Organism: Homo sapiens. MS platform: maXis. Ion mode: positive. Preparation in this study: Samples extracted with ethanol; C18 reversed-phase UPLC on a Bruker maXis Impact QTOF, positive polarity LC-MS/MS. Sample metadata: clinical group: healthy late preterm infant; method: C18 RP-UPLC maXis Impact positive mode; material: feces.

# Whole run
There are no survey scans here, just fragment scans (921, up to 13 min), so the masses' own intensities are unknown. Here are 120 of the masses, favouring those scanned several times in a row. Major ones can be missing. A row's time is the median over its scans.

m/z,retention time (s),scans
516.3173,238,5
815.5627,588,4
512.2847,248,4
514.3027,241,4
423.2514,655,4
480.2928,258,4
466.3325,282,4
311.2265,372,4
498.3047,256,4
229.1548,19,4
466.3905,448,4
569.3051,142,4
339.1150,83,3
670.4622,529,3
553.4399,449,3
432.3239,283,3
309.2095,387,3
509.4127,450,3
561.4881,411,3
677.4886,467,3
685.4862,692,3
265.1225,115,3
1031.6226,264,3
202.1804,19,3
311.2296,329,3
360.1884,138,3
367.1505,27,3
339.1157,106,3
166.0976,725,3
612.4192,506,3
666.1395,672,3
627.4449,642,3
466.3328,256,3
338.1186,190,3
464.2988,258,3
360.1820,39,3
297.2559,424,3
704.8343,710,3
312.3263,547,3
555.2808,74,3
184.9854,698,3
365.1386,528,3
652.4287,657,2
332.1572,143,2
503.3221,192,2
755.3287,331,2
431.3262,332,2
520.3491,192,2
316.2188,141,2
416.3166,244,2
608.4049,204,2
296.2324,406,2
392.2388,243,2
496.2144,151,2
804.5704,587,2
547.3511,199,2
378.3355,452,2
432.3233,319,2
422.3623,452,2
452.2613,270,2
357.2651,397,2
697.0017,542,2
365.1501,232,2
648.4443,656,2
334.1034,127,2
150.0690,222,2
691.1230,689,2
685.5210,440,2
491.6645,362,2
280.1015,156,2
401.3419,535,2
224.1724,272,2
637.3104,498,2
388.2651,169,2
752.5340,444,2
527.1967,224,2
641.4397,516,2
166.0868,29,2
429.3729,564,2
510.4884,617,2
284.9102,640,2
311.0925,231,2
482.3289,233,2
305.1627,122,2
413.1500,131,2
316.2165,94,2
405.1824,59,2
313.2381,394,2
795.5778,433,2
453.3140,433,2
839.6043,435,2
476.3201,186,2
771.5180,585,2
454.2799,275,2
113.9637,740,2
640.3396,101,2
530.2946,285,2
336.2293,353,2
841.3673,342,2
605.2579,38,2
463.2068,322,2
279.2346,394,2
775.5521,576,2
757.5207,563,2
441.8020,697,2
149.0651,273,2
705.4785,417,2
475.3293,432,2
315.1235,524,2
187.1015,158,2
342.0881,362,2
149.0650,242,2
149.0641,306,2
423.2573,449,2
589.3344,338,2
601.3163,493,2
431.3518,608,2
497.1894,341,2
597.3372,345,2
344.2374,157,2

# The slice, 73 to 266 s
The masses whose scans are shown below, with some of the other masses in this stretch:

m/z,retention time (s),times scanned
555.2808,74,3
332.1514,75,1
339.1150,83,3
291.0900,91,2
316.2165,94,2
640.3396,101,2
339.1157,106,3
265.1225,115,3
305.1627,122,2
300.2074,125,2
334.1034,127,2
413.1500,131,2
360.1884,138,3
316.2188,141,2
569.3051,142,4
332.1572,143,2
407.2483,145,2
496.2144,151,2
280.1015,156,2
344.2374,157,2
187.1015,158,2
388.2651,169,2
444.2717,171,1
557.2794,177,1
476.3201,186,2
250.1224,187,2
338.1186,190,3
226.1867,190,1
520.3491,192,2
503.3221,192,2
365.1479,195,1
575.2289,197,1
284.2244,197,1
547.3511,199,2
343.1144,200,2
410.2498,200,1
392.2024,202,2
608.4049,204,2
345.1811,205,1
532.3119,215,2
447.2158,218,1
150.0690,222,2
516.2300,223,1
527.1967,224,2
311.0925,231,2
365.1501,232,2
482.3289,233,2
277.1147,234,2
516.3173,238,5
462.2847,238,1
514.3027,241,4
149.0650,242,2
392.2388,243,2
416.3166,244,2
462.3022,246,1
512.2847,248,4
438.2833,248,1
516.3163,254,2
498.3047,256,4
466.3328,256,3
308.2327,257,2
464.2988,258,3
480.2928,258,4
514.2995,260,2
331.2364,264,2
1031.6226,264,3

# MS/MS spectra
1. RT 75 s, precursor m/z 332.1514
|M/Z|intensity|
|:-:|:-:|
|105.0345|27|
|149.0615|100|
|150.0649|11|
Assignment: Ion formula probably C18H22NO5+. This ion alone may not settle the call. Some main peaks are unassigned, so the spectrum may be mixed.

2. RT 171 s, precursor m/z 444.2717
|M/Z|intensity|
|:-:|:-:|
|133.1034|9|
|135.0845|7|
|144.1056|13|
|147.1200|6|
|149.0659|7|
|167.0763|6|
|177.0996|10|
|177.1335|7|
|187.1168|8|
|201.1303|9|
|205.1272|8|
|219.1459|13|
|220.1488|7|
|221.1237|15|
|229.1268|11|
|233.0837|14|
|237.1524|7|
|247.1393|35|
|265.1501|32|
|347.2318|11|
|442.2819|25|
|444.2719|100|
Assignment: Unassigned.

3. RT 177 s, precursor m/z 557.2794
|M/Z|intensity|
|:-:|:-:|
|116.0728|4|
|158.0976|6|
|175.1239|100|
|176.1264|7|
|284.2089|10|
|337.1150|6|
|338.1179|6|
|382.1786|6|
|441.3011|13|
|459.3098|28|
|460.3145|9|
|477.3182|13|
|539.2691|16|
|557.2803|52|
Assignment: Ion formula probably C29H41N4O5S+. Confidence 0.65.
Peak assignments:
158.0976: C11H12N+
175.1239: C11H15N2+
338.1179: C15H20N3O4S+
539.2691: C29H39N4O4S+ (loss of H2O)
557.2803: precursor

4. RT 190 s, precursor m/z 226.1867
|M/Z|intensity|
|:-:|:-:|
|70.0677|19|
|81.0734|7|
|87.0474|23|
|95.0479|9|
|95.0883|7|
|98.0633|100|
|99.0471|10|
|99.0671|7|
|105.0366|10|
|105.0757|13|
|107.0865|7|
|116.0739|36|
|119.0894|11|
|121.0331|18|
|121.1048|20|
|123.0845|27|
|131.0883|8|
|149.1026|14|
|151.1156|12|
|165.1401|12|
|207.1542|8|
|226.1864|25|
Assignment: No confident match or formula.

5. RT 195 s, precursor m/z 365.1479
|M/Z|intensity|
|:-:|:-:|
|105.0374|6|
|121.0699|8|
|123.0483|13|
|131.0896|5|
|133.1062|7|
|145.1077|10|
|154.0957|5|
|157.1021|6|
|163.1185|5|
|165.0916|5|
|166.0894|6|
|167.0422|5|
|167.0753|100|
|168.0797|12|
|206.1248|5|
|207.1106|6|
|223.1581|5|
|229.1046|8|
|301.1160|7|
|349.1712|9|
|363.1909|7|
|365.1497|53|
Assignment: Small ions: 157.1021 C12H13+, 145.1077 C5H13N4O+.

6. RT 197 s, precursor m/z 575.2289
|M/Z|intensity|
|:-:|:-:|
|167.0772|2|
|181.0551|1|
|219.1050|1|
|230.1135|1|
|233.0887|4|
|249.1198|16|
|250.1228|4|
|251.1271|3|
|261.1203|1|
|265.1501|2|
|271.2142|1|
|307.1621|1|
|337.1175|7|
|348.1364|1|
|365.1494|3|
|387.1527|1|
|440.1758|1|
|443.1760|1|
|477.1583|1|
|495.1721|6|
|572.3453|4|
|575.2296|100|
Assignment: Ion formula probably C31H36NaO9+. This scan alone may not settle the call.

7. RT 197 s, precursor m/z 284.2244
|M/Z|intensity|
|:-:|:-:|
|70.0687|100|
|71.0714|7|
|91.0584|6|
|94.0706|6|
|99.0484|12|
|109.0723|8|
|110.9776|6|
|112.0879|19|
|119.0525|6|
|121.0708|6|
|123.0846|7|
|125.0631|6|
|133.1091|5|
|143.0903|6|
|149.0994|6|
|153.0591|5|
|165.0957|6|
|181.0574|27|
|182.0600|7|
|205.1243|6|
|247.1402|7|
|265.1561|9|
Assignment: Ion formula probably C16H30NO3+. This scan alone may not settle the call. Some main peaks are unassigned, so the spectrum may be mixed.

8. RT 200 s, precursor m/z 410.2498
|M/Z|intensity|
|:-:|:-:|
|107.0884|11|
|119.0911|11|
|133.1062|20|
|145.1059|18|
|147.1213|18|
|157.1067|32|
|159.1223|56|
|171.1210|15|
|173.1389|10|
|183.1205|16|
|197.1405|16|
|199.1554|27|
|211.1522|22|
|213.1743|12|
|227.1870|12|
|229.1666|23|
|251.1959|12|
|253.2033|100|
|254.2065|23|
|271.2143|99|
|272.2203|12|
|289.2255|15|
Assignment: Small ions: 173.1389 C7H17N4O+.

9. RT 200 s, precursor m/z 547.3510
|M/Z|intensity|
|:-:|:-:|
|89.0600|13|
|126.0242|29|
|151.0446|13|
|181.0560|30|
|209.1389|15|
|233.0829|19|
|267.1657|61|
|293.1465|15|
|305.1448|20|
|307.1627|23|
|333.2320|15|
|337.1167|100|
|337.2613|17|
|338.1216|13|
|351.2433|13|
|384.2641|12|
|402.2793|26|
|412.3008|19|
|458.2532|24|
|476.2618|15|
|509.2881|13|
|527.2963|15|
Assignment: Small ions: 89.0600 C4H9O2+.

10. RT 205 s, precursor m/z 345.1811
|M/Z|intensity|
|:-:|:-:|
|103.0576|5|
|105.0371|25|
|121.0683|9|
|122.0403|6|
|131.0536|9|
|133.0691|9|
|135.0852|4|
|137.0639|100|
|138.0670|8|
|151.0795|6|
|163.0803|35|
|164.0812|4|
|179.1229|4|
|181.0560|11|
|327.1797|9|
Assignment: Ion formula probably C19H25N2O4+. This scan alone may not settle the call. Some main peaks are unassigned, so the spectrum may be mixed.

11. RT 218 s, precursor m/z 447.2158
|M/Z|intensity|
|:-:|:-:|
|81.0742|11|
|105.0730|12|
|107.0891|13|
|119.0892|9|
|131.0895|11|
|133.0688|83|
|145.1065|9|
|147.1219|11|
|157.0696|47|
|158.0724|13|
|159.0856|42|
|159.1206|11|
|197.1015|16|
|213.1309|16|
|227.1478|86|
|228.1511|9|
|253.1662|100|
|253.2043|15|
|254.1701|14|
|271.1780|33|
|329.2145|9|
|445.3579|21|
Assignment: Unknown.

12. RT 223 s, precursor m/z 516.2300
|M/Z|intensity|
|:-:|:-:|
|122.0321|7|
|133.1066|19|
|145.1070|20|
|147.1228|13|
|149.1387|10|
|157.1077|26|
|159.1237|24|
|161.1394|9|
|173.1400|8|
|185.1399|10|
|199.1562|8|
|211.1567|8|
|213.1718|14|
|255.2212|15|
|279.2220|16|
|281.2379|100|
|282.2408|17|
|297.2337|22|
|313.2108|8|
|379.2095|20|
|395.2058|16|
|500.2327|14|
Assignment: Small ions: 161.1394 C6H17N4O+, 159.1237 C6H15N4O+.

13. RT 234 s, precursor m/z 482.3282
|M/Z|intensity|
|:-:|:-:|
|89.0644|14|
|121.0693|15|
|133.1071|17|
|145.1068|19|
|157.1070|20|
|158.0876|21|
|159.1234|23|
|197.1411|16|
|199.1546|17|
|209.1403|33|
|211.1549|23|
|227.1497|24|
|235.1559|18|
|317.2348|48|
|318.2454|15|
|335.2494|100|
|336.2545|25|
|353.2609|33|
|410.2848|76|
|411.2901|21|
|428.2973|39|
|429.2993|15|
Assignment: Mass differences fit 3 H2O to 428.2973. Small ions: 159.1234 C6H15N4O+.

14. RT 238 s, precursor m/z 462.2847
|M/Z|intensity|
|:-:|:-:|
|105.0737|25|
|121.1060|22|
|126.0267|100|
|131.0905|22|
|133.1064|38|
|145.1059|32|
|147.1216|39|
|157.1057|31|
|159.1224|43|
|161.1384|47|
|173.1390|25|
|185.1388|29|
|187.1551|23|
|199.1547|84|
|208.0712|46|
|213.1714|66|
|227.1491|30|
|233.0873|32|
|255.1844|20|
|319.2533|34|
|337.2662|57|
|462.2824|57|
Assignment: Ion formula probably C26H40NO6+. This scan alone may not settle the call. Some main peaks are unassigned, so the spectrum may be mixed.

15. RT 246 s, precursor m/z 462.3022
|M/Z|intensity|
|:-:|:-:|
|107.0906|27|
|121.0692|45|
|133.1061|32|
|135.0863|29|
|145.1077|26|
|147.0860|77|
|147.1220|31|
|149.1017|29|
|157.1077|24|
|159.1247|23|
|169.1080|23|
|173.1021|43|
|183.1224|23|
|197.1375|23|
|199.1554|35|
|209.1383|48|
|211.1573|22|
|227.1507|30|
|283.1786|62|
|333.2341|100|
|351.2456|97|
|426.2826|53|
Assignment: Mass differences fit 2 H2O to 426.2826. Small ions: 145.1077 C5H13N4O+.

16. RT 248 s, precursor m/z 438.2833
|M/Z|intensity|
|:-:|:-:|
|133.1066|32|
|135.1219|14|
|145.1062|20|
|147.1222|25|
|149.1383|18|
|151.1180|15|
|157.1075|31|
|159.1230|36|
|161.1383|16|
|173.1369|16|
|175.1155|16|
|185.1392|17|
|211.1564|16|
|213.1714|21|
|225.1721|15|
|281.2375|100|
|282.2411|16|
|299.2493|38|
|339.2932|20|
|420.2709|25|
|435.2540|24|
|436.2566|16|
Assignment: Ion formula probably C22H41NNaO6+. This ion alone may not settle the call.

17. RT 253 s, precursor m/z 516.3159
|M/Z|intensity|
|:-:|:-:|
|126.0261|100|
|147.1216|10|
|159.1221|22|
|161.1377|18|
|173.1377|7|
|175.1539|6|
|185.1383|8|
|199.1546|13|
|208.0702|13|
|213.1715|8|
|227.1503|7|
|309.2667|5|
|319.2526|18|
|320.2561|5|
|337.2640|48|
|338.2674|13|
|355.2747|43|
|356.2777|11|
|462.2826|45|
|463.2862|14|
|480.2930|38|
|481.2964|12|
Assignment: Mass differences fit 2 H2O to 480.2930, 3 H2O to 462.2826.

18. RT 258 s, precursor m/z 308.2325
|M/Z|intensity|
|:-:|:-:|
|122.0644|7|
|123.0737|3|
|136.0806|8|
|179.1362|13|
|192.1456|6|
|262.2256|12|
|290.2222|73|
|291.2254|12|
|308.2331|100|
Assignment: Mass differences fit H2O to 290.2222, CH2O2 to 262.2256. Candidate ion formulas, none certain: C17H30N3O2+ 0.40.

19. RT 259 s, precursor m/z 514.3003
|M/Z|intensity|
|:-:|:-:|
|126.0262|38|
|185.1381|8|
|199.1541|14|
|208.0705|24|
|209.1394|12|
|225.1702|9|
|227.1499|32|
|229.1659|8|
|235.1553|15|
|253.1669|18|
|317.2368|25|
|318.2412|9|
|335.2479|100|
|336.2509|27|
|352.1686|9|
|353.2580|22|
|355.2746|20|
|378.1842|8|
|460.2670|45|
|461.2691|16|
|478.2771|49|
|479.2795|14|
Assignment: Mass differences fit 2 H2O to 478.2771, 3 H2O to 460.2670.

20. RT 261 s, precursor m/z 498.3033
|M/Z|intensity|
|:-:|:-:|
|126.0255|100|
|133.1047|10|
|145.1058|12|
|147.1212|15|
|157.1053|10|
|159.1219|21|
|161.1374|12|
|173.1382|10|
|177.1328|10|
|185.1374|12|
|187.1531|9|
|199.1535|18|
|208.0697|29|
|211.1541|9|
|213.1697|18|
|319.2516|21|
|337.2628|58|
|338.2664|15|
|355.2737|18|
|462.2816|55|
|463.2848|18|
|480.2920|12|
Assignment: Mass differences fit H2O to 480.2920, 2 H2O to 462.2816.

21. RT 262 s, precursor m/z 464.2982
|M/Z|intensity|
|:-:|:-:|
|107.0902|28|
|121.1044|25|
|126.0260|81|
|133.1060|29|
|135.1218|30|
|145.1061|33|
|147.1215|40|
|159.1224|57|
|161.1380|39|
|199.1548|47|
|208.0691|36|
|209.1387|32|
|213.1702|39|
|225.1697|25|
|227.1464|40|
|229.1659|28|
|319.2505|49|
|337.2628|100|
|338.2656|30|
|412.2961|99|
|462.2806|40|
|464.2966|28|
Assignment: Ion formula probably C26H42NO6+. This scan alone may not settle the call. Some main peaks are unassigned, so the spectrum may be mixed.

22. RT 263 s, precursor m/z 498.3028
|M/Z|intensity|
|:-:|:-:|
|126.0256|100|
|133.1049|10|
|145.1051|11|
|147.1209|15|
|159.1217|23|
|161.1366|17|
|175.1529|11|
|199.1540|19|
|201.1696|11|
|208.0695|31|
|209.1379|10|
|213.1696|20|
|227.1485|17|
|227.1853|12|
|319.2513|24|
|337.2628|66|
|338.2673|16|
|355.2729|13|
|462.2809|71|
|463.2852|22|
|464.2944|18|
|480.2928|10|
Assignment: Mass differences fit H2O to 480.2928, 2 H2O to 462.2809.

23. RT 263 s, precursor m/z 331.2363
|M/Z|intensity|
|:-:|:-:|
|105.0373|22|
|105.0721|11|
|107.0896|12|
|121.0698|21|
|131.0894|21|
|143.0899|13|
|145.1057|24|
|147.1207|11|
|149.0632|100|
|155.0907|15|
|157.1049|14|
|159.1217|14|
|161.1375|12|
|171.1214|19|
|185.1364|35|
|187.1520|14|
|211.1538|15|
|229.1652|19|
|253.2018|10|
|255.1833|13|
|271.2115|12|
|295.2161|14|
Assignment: Mass differences fit 2 H2O to 295.2161.

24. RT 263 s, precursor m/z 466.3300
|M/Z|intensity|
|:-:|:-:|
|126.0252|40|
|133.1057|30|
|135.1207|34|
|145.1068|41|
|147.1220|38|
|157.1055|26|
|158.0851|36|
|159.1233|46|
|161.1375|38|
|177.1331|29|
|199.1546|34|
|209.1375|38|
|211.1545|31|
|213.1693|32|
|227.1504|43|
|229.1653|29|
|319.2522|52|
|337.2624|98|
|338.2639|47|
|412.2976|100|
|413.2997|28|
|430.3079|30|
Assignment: Mass differences fit 2 H2O to 430.3079, 3 H2O to 412.2976. Small ions: 159.1233 C6H15N4O+.

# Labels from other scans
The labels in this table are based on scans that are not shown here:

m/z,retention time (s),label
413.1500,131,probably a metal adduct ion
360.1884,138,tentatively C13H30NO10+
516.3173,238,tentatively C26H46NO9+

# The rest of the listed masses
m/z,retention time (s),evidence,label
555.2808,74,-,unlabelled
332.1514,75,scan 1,tentatively C18H22NO5+ (the spectrum may be mixed)
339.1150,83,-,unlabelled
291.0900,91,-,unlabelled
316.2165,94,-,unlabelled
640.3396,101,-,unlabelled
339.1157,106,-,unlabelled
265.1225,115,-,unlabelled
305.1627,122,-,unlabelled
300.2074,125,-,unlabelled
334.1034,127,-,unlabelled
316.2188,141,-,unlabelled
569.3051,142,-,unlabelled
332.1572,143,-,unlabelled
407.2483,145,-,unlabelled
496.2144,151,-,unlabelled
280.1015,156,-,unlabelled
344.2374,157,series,"probably an ethoxylated polymer, one of a series 44.026 Da apart in neutral mass"
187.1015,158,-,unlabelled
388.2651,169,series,"probably an ethoxylated polymer, one of a series 44.026 Da apart in neutral mass"
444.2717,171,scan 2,unlabelled
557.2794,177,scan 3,tentatively C29H41N4O5S+
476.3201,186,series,"probably an ethoxylated polymer, one of a series 44.026 Da apart in neutral mass"
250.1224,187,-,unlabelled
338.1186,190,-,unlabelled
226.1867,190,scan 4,unlabelled
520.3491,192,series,"probably an ethoxylated polymer, one of a series 44.026 Da apart in neutral mass"
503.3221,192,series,"probably an ethoxylated polymer, one of a series 44.026 Da apart in neutral mass"
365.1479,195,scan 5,unlabelled
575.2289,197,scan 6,tentatively C31H36NaO9+
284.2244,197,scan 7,tentatively C16H30NO3+ (the spectrum may be mixed)
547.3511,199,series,"probably an ethoxylated polymer, one of a series 44.026 Da apart in neutral mass"
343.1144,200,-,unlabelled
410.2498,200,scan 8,unlabelled
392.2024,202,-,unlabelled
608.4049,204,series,"probably an ethoxylated polymer, one of a series 44.026 Da apart in neutral mass"
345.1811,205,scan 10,tentatively C19H25N2O4+ (the spectrum may be mixed)
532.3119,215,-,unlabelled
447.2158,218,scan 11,unlabelled
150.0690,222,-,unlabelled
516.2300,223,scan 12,unlabelled
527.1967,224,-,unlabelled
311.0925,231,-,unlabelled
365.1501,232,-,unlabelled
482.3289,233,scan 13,unlabelled
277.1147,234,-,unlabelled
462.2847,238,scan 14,tentatively C26H40NO6+ (the spectrum may be mixed)
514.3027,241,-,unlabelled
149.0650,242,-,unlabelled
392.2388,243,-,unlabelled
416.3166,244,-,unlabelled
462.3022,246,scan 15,unlabelled
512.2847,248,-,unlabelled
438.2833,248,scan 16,tentatively C22H41NNaO6+
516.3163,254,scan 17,unlabelled
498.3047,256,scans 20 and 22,unlabelled
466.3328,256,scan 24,unlabelled
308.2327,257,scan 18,unlabelled
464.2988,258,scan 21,tentatively C26H42NO6+ (the spectrum may be mixed)
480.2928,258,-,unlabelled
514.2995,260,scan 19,unlabelled
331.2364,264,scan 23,unlabelled
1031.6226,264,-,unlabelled